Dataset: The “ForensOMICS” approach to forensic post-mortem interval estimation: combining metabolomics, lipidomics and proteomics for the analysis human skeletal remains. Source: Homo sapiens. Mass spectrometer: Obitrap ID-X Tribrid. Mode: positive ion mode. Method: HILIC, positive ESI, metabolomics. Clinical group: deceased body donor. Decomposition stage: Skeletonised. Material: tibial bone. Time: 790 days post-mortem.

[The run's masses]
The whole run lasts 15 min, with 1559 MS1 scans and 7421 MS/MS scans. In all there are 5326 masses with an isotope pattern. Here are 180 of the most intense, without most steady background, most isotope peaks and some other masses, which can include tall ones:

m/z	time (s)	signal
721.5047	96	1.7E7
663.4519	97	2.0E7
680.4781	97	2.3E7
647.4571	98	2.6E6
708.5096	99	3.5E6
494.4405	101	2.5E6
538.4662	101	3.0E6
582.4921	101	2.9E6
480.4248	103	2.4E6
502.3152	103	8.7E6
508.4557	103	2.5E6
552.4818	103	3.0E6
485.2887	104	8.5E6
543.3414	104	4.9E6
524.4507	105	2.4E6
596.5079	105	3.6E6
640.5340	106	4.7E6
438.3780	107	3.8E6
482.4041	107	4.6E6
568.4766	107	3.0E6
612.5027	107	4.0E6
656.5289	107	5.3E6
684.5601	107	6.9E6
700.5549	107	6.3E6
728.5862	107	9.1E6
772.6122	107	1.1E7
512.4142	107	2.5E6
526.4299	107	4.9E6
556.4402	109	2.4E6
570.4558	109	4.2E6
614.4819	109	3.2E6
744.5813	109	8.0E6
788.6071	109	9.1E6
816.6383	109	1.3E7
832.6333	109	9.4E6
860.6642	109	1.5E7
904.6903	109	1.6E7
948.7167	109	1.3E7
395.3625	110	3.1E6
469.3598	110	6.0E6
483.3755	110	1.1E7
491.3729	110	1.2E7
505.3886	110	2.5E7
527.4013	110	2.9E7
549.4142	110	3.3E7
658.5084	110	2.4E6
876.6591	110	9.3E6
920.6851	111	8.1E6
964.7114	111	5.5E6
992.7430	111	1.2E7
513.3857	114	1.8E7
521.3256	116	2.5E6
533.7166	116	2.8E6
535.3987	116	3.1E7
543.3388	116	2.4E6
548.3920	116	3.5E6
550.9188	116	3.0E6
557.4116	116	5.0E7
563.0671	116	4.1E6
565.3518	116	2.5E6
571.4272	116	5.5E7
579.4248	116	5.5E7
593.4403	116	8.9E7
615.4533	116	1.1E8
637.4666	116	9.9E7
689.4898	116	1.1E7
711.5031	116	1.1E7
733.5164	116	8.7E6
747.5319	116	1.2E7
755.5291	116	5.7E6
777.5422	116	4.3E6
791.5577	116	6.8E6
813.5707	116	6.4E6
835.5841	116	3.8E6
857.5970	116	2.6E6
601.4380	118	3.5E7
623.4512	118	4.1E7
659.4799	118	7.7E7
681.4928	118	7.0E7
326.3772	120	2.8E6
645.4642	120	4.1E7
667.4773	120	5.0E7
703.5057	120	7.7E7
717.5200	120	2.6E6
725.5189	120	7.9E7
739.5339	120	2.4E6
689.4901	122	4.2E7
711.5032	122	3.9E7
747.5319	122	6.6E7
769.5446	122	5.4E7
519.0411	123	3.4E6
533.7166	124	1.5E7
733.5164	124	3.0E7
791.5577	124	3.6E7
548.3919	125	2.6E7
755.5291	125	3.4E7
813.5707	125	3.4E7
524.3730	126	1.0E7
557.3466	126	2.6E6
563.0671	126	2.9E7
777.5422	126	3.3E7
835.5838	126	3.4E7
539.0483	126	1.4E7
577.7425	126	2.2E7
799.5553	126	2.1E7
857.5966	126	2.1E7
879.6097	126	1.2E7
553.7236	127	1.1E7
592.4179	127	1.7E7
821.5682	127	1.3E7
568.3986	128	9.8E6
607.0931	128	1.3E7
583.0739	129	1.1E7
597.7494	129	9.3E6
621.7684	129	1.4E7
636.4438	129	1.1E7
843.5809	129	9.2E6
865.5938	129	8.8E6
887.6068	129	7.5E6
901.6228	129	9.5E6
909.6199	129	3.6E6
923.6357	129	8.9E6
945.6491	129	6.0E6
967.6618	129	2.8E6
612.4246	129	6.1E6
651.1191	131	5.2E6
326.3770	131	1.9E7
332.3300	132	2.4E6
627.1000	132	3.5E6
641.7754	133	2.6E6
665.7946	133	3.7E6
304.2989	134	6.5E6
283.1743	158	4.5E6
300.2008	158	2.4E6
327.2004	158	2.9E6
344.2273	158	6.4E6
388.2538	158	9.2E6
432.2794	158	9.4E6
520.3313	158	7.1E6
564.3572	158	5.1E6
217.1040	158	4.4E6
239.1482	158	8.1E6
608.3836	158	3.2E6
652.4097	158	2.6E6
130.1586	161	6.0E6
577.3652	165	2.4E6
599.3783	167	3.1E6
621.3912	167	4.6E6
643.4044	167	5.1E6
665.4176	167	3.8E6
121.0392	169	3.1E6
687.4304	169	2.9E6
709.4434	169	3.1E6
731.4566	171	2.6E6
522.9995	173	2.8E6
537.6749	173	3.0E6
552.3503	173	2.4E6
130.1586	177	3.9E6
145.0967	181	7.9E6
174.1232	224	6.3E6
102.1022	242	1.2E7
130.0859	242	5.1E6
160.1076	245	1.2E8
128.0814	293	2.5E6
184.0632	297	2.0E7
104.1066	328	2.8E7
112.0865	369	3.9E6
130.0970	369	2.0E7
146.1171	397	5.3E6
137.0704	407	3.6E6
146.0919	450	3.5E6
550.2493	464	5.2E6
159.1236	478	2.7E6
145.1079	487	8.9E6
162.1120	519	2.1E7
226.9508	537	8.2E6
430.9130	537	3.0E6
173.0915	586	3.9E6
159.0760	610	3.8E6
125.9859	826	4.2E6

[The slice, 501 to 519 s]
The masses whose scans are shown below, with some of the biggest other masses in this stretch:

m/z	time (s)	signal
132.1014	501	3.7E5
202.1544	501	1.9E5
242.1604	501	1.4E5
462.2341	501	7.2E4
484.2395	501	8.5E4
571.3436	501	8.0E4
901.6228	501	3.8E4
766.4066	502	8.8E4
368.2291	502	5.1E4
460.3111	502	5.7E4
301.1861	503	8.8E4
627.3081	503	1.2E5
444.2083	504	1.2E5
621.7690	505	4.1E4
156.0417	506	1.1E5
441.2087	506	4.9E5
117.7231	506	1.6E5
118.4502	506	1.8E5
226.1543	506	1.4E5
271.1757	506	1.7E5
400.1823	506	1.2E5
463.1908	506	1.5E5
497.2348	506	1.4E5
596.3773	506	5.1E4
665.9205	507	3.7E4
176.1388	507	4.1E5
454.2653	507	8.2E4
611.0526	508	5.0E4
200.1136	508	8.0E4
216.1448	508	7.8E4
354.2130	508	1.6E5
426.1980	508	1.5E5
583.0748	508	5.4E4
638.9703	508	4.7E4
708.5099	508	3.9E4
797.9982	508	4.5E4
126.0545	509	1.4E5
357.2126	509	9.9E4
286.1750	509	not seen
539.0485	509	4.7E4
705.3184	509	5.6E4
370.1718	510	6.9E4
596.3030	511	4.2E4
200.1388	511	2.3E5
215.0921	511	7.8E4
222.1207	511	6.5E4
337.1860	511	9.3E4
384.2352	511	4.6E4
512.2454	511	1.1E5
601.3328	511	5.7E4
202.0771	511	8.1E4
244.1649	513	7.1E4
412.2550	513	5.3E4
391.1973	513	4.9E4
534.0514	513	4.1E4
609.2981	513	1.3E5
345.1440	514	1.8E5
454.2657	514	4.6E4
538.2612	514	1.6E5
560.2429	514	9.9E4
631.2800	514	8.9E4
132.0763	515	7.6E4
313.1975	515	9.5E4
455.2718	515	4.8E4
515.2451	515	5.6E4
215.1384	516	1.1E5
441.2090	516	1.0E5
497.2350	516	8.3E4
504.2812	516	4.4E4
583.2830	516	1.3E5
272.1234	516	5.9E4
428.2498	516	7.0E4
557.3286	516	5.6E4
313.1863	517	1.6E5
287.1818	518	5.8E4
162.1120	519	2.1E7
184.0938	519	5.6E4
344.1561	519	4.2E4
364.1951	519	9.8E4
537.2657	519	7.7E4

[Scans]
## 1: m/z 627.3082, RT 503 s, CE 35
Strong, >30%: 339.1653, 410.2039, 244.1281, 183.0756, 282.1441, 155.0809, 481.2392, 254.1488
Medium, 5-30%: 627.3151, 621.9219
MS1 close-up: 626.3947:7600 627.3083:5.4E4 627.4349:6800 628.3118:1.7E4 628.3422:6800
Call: No confident match or formula.

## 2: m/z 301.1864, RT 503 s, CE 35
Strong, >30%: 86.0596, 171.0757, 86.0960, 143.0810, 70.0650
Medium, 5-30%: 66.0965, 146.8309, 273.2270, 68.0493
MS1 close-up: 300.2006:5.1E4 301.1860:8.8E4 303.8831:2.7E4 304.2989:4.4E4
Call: C13H25N4O4+; most likely C13H24N4O4 as [M+H]+. No structure assigned. Class: Carboxylic acids and derivatives.
Annotated peaks: 171.0757 C7H11N2O3+; 143.0810 C6H11N2O2+; 86.0960 C5H12N+; 86.0596 C4H8NO+; 70.0650 C4H8N+; 68.0493 C4H6N+

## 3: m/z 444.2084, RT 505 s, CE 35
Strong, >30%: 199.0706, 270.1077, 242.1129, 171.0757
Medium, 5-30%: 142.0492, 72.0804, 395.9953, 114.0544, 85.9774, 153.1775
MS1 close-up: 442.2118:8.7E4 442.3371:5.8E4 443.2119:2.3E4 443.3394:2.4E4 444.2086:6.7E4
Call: Unassigned.

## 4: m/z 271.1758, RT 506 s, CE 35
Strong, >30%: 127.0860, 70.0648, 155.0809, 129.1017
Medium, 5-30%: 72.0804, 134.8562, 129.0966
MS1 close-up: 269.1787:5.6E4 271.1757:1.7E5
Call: C12H23N4O3+; most likely C12H22N4O3 as [M+H]+. No structure assigned.
Annotated peaks: 155.0809 C7H11N2O2+; 129.1017 C6H13N2O+; 127.0860 C6H11N2O+; 72.0804 C4H10N+; 70.0648 C4H8N+
Structure candidates for C12H22N4O3 [M+H]+, most likely first: CC(C)C(NC(=O)CNC(=O)C1CCCN1)C(N)=O (in silico) (0.09); CC(C)C(NC(=O)C1CCCN1C(=O)CN)C(N)=O (in silico) (0.06); other (0.85)

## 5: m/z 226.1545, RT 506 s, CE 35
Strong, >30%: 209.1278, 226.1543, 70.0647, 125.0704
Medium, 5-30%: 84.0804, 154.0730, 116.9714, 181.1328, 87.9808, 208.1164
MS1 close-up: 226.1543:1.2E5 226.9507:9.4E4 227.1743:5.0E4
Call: C11H20N3O2+; most likely C11H19N3O2 as [M+H]+. No structure assigned. Class: Carboxylic acids and derivatives.
Annotated peaks: 226.1543 precursor; 209.1278 C11H17N2O2+ (NH3 lost); 181.1328 C10H17N2O+ (CH3NO lost); 154.0730 C7H10N2O2+•; 125.0704 C6H9N2O+; 84.0804 C5H10N+; 70.0647 C4H8N+

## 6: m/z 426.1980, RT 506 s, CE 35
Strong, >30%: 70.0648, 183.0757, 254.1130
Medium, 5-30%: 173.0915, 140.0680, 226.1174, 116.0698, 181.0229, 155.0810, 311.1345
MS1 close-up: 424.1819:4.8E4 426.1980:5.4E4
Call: Unassigned.

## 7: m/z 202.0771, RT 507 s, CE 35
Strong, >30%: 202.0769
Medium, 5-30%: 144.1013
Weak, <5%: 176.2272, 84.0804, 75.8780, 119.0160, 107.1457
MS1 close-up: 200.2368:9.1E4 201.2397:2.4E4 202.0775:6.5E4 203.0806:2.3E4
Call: Unassigned.

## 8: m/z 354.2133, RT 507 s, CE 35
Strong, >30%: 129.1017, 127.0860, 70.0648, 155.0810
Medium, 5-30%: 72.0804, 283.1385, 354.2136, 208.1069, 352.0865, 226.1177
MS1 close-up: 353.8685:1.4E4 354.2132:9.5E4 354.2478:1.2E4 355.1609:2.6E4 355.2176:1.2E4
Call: C16H28N5O4+; most likely C16H27N5O4 as [M+H]+. No structure assigned.
Annotated peaks: 354.2136 precursor; 283.1385 C12H19N4O4+ (C4H9N lost); 226.1177 C10H16N3O3+; 208.1069 C10H14N3O2+; 155.0810 C7H11N2O2+; 129.1017 C6H13N2O+; 127.0860 C6H11N2O+; 72.0804 C4H10N+; 70.0648 C4H8N+
Structure candidates for C16H27N5O4 [M+H]+, most likely first: CC(NC(=O)C1CCCN1C(=O)CN)C(=O)NCC(=O)N1CCCC1 (in silico) (0.09); CNC(=O)C1CCCN1C(=O)C(C)NC(=O)C1CCCN1C(=O)CN (in silico) (0.03); other (0.88)

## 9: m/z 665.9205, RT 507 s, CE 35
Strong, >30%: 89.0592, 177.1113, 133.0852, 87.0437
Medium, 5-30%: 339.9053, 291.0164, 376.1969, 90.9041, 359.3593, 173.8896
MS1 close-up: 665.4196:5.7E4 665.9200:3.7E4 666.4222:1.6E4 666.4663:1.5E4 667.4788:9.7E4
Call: Unknown. The spectrum may be mixed.

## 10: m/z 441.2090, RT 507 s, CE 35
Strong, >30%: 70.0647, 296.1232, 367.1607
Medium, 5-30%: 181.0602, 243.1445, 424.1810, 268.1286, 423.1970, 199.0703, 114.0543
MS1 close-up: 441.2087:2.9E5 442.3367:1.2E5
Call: Neutral losses: NH3 to 424.1810, H2O to 423.1970.

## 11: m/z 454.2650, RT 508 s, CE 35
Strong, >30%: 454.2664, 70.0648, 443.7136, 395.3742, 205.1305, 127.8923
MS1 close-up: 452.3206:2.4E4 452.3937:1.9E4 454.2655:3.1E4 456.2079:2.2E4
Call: The ion is C21H36N5O6+. This scan alone may not settle the call.

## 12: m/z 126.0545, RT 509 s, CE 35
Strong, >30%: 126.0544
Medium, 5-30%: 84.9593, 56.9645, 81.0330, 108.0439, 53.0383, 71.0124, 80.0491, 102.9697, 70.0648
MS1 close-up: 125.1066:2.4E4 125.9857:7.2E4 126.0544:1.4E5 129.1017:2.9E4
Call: C6H8NO2+; most likely C6H7NO2 as [M+H]+. No structure assigned.
Annotated peaks: 126.0544 precursor; 108.0439 C6H6NO+ (H2O lost); 81.0330 C5H5O+ (CH3NO lost); 80.0491 C5H6N+ (CH2O2 lost); 71.0124 C3H3O2+ (C3H5N lost); 70.0648 C4H8N+ (C2O2 lost); 53.0383 C4H5+ (C2H3NO2 lost)
Structure candidates for C6H7NO2 [M+H]+, most likely first: 7-methyl-4H-1,4-oxazepin-5-one, CC1=CC(=O)NC=CO1 (0.09); 2-methyl-4H-1,4-oxazepin-5-one, CC1=CNC(=O)C=CO1 (0.06); Cc1occc(=O)c1N (in silico) (0.04); 2-methyl-1,4-oxazepin-6-ol, CC1=CN=CC(O)=CO1 (0.03); Cc1c(N)occc1=O (in silico) (0.03); other (0.75)

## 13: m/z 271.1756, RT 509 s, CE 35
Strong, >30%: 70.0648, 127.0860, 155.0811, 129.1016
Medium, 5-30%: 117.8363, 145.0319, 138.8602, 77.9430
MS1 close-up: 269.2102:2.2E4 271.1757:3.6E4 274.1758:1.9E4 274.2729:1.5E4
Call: C12H23N4O3+; most likely C12H22N4O3 as [M+H]+. No structure assigned.
Annotated peaks: 155.0811 C7H11N2O2+; 129.1016 C6H13N2O+; 127.0860 C6H11N2O+; 70.0648 C4H8N+
Structure candidates for C12H22N4O3 [M+H]+, most likely first: CC(C)C(NC(=O)CNC(=O)C1CCCN1)C(N)=O (in silico) (0.09); CC(C)C(NC(=O)C1CCCN1C(=O)CN)C(N)=O (in silico) (0.06); other (0.85)

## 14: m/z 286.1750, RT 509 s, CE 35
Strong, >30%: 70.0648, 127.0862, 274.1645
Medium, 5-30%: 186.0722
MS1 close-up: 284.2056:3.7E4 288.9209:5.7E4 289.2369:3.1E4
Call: Ion formula probably C13H24N3O4+.
Annotated peaks: 127.0862 C6H11N2O+; 70.0648 C4H8N+
Structure candidates for C13H23N3O4 [M+H]+, most likely first: Gly-Pro-Leu, CC(C)CC(NC(=O)C1CCCN1C(=O)CN)C(=O)O (0.28); other (0.72)

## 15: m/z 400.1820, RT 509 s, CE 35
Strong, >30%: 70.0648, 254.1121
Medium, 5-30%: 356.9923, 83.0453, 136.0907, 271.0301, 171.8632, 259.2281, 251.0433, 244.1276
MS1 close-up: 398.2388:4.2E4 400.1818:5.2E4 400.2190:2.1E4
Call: C16H26N5O7+; most likely C16H25N5O7 as [M+H]+. No structure assigned.
Annotated peaks: 271.0301 C8H7N4O7+; 254.1121 C11H16N3O4+; 244.1276 C10H18N3O4+; 70.0648 C4H8N+

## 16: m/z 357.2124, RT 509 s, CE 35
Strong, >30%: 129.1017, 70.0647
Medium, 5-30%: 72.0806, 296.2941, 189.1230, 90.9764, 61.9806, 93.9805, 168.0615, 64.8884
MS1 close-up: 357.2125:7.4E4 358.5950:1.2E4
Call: Ion formula probably C16H29N4O5+. This ion alone may not settle the call.
Annotated peaks: 189.1230 C8H17N2O3+; 168.0615 C3H10N3O5+; 129.1017 C6H13N2O+; 72.0806 C4H10N+; 70.0647 C4H8N+

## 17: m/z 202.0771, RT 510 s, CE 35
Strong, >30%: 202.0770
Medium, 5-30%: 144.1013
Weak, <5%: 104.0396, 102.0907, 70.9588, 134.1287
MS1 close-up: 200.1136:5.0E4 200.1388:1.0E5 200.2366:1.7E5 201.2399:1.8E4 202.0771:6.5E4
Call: Ion formula probably C2H12N5O6+. Possibly formed in the source.

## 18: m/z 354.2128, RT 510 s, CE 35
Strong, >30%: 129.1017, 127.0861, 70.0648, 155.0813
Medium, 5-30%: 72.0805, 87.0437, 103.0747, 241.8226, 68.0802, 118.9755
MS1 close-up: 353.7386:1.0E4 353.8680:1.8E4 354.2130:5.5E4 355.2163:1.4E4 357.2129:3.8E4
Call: The ion is C16H28N5O4+. This ion alone may not settle the call.
Annotated peaks: 155.0813 C7H11N2O2+; 129.1017 C6H13N2O+; 127.0861 C6H11N2O+; 103.0747 C5H11O2+; 87.0437 C4H7O2+; 72.0805 C4H10N+; 70.0648 C4H8N+

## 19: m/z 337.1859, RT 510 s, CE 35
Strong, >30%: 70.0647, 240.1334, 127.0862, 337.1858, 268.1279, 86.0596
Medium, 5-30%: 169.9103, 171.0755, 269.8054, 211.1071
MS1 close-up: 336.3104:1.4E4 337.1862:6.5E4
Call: C16H25N4O4+; most likely C16H24N4O4 as [M+H]+. No structure assigned. Class: Carboxylic acids and derivatives.
Annotated peaks: 337.1858 precursor; 268.1279 C12H18N3O4+ (C4H7N lost); 240.1334 C11H18N3O3+ (C5H7NO lost); 211.1071 C10H15N2O3+; 171.0755 C7H11N2O3+; 127.0862 C6H11N2O+; 86.0596 C4H8NO+; 70.0647 C4H8N+

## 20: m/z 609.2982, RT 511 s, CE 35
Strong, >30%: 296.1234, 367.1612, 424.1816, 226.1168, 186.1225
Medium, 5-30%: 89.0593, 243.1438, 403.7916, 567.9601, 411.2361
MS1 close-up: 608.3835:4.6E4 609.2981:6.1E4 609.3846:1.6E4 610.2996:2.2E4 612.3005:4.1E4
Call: Ion formula probably C26H41N8O9+.
Annotated peaks: 424.1816 C18H26N5O7+; 243.1438 C10H19N4O3+; 226.1168 C10H16N3O3+; 186.1225 C8H16N3O2+; 89.0593 C4H9O2+

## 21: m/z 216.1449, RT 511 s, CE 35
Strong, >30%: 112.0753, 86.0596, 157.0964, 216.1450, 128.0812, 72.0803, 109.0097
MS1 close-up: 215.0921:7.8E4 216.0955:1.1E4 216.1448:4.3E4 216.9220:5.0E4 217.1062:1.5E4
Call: C8H18N5O2+; most likely C8H17N5O2 as [M+H]+. No structure assigned. Class: Carboxylic acids and derivatives.
Annotated peaks: 216.1450 precursor; 157.0964 C7H13N2O2+ (CH5N3 lost); 128.0812 C5H10N3O+ (C3H8N2O lost); 112.0753 C6H10NO+; 86.0596 C4H8NO+; 72.0803 C4H10N+
Structure candidates for C8H17N5O2 [M+H]+, most likely first: CC(NC(=O)CCCN=C(N)N)C(N)=O (in silico) (0.22); other (0.78)

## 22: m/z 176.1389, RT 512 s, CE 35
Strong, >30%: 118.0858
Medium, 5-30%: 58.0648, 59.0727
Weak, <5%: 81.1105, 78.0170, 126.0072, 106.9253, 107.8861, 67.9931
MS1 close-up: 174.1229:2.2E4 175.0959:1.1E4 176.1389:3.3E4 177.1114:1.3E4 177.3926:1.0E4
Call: Ion formula probably C7H18N3O2+.
Annotated peaks: 118.0858 C5H12NO2+ (C2H6N2 lost); 58.0648 C3H8N+

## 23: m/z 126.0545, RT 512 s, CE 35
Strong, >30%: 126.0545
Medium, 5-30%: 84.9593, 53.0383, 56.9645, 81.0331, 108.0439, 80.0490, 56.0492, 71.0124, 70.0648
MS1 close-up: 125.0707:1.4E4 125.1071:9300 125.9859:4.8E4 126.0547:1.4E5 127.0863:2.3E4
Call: C6H8NO2+; most likely C6H7NO2 as [M+H]+. No structure assigned.
Annotated peaks: 126.0545 precursor; 108.0439 C6H6NO+ (H2O lost); 81.0331 C5H5O+ (CH3NO lost); 80.0490 C5H6N+ (CH2O2 lost); 71.0124 C3H3O2+ (C3H5N lost); 70.0648 C4H8N+ (C2O2 lost); 56.0492 C3H6N+ (C3H2O2 lost); 53.0383 C4H5+ (C2H3NO2 lost)
Structure candidates for C6H7NO2 [M+H]+, most likely first: 7-methyl-4H-1,4-oxazepin-5-one, CC1=CC(=O)NC=CO1 (0.09); 2-methyl-4H-1,4-oxazepin-5-one, CC1=CNC(=O)C=CO1 (0.06); Cc1occc(=O)c1N (in silico) (0.04); 2-methyl-1,4-oxazepin-6-ol, CC1=CN=CC(O)=CO1 (0.03); Cc1c(N)occc1=O (in silico) (0.03); other (0.75)

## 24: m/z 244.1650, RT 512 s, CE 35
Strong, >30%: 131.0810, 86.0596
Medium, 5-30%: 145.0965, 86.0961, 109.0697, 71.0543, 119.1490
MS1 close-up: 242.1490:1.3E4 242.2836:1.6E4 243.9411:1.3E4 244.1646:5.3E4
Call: C11H22N3O3+; most likely C11H21N3O3 as [M+H]+. No structure assigned. Class: Carboxylic acids and derivatives.
Annotated peaks: 145.0965 C6H13N2O2+ (C5H9NO lost); 131.0810 C5H11N2O2+; 86.0961 C5H12N+; 86.0596 C4H8NO+
Structure candidates for C11H21N3O3 [M+H]+, most likely first: CCC(C)C(N)C(=O)N1CC(O)CC1C(N)=O (0.07); CC(C)CC(N)C(=O)N1CC(O)CC1C(N)=O (in silico) (0.03); other (0.90)

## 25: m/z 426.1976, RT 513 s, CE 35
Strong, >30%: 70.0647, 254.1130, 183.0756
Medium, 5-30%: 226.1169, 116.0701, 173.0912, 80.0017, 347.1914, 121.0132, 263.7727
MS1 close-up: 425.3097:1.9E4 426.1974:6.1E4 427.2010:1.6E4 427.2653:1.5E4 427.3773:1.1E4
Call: Not annotated.

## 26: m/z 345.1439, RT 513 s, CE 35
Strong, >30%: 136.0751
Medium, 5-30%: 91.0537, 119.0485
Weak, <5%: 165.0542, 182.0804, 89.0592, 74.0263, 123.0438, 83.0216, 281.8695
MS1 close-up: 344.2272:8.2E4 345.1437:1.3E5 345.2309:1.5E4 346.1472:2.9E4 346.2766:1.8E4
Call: [M+H]+ of Tyr-Tyr (C18H20N2O5); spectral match. NC(Cc1ccc(O)cc1)C(O)=NC(Cc1ccc(O)cc1)C(=O)O. (Organic acids and derivatives > Carboxylic acids and derivatives).
Annotated peaks: 182.0804 C9H12NO3+; 165.0542 C9H9O3+ (*C(Cc1ccc(O)cc1)C(=O)O); 136.0751 C8H10NO+ tyrosine immonium; 123.0438 C7H7O2+; 119.0485 C8H7O+; 91.0537 C7H7+ benzyl/tropylium

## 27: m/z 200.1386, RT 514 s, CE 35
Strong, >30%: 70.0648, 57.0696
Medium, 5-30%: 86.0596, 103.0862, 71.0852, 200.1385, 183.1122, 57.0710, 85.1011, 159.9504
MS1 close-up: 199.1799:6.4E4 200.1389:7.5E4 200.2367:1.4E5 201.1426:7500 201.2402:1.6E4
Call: C9H18N3O2+; most likely C9H17N3O2 as [M+H]+. No structure assigned. The spectrum may be mixed.
Annotated peaks: 200.1385 precursor; 183.1122 C9H15N2O2+ (NH3 lost); 103.0862 C4H11N2O+ (C5H7NO lost); 86.0596 C4H8NO+; 85.1011 C6H13+; 71.0852 C5H11+; 70.0648 C4H8N+; 57.0696 C4H9+
Structure candidates for C9H17N3O2 [M+H]+, most likely first: N-(4-amino-4-oxobutyl)pyrrolidine-2-carboxamide, NC(=O)CCCNC(=O)C1CCCN1 (0.19); 2-amino-N-(4-amino-4-oxobutyl)pent-4-enamide, C=CCC(N)C(=O)NCCCC(N)=O (0.04); other (0.77)

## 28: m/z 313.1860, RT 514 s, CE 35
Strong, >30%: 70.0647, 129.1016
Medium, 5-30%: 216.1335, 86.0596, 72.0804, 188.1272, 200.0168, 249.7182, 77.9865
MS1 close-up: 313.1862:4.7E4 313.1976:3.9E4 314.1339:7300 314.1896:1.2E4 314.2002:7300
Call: C14H25N4O4+; most likely C14H24N4O4 as [M+H]+. No structure assigned.
Annotated peaks: 216.1335 C9H18N3O3+ (C5H7NO lost); 188.1272 C9H18NO3+; 129.1016 C6H13N2O+; 86.0596 C4H8NO+; 72.0804 C4H10N+; 70.0647 C4H8N+

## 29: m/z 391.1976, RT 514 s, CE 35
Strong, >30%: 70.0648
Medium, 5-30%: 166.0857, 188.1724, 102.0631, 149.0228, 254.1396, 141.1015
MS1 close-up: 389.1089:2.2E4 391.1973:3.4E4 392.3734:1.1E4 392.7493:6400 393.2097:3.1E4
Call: Unassigned.

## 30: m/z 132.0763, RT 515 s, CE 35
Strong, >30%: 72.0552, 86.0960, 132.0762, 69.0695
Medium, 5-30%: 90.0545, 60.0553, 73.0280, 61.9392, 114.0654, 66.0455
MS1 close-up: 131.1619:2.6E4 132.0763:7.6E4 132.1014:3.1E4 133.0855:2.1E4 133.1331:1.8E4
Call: C4H10N3O2+; most likely C4H9N3O2 as [M+H]+. No structure assigned.
Annotated peaks: 132.0762 precursor; 114.0654 C4H8N3O+ (H2O lost); 90.0545 C3H8NO2+ (CH2N2 lost); 73.0280 C3H5O2+ (CH5N3 lost)
Structure candidates for C4H9N3O2 [M+H]+, most likely first: 3-Guanidinopropionic acid, NC(N)=NCCC(=O)O (0.49); 3-(hydrazinylmethylideneamino)propanoic acid, NN=CNCCC(=O)O (0.05); other (0.46)

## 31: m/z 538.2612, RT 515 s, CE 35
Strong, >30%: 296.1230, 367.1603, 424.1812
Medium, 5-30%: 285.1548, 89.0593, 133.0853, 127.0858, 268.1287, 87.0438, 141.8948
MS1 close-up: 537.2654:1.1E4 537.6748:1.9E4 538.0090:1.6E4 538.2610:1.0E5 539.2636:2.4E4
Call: Unassigned.

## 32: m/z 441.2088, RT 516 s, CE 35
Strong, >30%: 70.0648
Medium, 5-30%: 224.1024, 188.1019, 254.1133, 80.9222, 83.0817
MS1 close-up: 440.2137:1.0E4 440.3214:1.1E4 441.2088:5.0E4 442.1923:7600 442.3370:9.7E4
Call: Ion formula probably C18H29N6O7+. This ion alone may not settle the call.
Annotated peaks: 224.1024 C10H14N3O3+; 188.1019 C7H14N3O3+; 70.0648 C4H8N+

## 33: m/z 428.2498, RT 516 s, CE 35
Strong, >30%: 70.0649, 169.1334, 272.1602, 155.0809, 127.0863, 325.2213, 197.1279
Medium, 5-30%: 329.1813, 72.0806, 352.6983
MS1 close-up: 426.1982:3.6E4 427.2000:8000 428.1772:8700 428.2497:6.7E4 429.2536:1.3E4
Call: C19H34N5O6+; most likely C19H33N5O6 as [M+H]+. No structure assigned. Class: Polypeptides.
Annotated peaks: 325.2213 C16H29N4O3+; 197.1279 C10H17N2O2+; 169.1334 C9H17N2O+; 155.0809 C7H11N2O2+; 127.0863 C6H11N2O+; 72.0806 C4H10N+; 70.0649 C4H8N+
Structure candidates for C19H33N5O6 [M+H]+, most likely first: CC(C)C(N)C(=O)NCC(=O)N1CCCC1C(=O)NC(C(=O)NCC(=O)O)C(C)C (in silico) (0.15); CC(C)C(N)C(=O)N1CCCC1C(=O)NCC(=O)NC(C(=O)NCC(=O)O)C(C)C (0.10); other (0.75)

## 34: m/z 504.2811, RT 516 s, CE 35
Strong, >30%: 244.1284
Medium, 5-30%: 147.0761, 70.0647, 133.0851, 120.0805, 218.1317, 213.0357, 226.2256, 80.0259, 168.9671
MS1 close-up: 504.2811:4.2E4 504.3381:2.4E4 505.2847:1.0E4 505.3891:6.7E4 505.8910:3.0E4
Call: The ion is C25H38N5O6+. Class: Polypeptides.
Annotated peaks: 244.1284 C10H18N3O4+; 147.0761 C5H11N2O3+; 120.0805 C8H10N+; 70.0647 C4H8N+

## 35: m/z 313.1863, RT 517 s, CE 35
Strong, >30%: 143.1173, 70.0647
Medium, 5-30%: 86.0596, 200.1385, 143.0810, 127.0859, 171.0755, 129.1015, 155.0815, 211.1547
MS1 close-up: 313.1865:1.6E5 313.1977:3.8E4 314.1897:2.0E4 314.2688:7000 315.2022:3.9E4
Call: C14H25N4O4+; most likely C14H24N4O4 as [M+H]+. No structure assigned. Class: Carboxylic acids and derivatives.
Annotated peaks: 211.1547 C10H19N4O+; 200.1385 C9H18N3O2+; 171.0755 C7H11N2O3+; 155.0815 C7H11N2O2+; 143.1173 C7H15N2O+; 143.0810 C6H11N2O2+; 129.1015 C6H13N2O+; 127.0859 C6H11N2O+; 86.0596 C4H8NO+; 70.0647 C4H8N+

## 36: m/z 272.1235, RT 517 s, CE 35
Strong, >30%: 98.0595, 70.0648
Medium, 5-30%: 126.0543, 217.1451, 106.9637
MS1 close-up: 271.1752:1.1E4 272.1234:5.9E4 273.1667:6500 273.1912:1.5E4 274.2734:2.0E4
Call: Ion formula probably C11H18N3O5+. Class: Carboxylic acids and derivatives.
Annotated peaks: 126.0543 C6H8NO2+; 98.0595 C5H8NO+; 70.0648 C4H8N+

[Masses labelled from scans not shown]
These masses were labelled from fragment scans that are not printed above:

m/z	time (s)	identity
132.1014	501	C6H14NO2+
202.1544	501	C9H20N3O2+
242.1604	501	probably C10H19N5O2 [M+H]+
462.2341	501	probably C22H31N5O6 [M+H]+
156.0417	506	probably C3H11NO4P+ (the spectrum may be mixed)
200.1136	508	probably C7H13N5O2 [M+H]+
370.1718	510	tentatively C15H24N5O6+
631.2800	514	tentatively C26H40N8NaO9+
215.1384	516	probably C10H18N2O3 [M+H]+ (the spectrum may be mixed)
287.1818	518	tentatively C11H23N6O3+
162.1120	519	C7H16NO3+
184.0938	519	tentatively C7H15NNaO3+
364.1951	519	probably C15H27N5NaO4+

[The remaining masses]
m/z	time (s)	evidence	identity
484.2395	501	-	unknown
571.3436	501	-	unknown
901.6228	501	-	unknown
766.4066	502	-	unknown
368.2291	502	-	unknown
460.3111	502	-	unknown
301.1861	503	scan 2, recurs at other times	probably C13H24N4O4 [M+H]+ (perhaps background, or a peak's tail)
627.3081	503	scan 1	unknown
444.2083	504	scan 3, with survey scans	probably an isotope peak of 441.2087
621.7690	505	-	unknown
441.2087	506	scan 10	unknown
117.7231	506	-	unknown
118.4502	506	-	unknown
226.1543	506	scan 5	probably C11H19N3O2 [M+H]+
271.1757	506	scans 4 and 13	probably C12H22N4O3 [M+H]+
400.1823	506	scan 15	probably C16H25N5O7 [M+H]+
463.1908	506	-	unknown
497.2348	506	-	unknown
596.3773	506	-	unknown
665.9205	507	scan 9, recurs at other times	unknown (perhaps background, or a peak's tail)
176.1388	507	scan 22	tentatively C7H18N3O2+
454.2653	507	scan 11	probably C21H36N5O6+
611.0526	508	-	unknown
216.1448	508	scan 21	probably C8H17N5O2 [M+H]+
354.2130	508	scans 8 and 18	probably C16H27N5O4 [M+H]+
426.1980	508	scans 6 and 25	unknown
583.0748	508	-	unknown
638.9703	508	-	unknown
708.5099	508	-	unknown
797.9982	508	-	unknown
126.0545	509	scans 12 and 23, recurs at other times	probably C6H7NO2 [M+H]+ (perhaps background, or a peak's tail)
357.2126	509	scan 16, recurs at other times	tentatively C16H29N4O5+ (perhaps background, or a peak's tail)
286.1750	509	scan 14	tentatively C13H24N3O4+ (not in the survey scan, so doubtful)
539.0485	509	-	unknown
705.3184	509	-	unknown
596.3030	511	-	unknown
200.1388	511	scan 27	probably C9H17N3O2 [M+H]+ (the spectrum may be mixed)
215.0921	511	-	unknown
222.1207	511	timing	probably [M+Na]+ of the molecule that gives 200.1388 (C9H17N3O2)
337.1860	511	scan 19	probably C16H24N4O4 [M+H]+
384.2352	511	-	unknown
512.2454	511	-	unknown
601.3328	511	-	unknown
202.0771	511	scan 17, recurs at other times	tentatively C2H12N5O6+ (perhaps background, or a peak's tail)
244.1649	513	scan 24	probably C11H21N3O3 [M+H]+
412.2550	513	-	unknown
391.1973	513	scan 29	unknown
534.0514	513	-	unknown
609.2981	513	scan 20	tentatively C26H41N8O9+
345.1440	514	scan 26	putatively Tyr-Tyr, C18H20N2O5 [M+H]+
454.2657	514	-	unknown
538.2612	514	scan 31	unknown
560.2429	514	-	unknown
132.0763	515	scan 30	probably C4H9N3O2 [M+H]+
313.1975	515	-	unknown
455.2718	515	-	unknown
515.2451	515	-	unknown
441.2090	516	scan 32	tentatively C18H29N6O7+
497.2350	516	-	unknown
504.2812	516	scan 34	C25H38N5O6+
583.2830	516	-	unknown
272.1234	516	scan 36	tentatively C11H18N3O5+
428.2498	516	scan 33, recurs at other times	probably C19H33N5O6 [M+H]+ (perhaps background, or a peak's tail)
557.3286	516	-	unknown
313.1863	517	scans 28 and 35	probably C14H24N4O4 [M+H]+
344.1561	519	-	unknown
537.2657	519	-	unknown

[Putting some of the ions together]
- At 511 s, 2 masses probably come from one molecule, C9H17N3O2: 200.1388 [M+H]+ and 222.1207 [M+Na]+.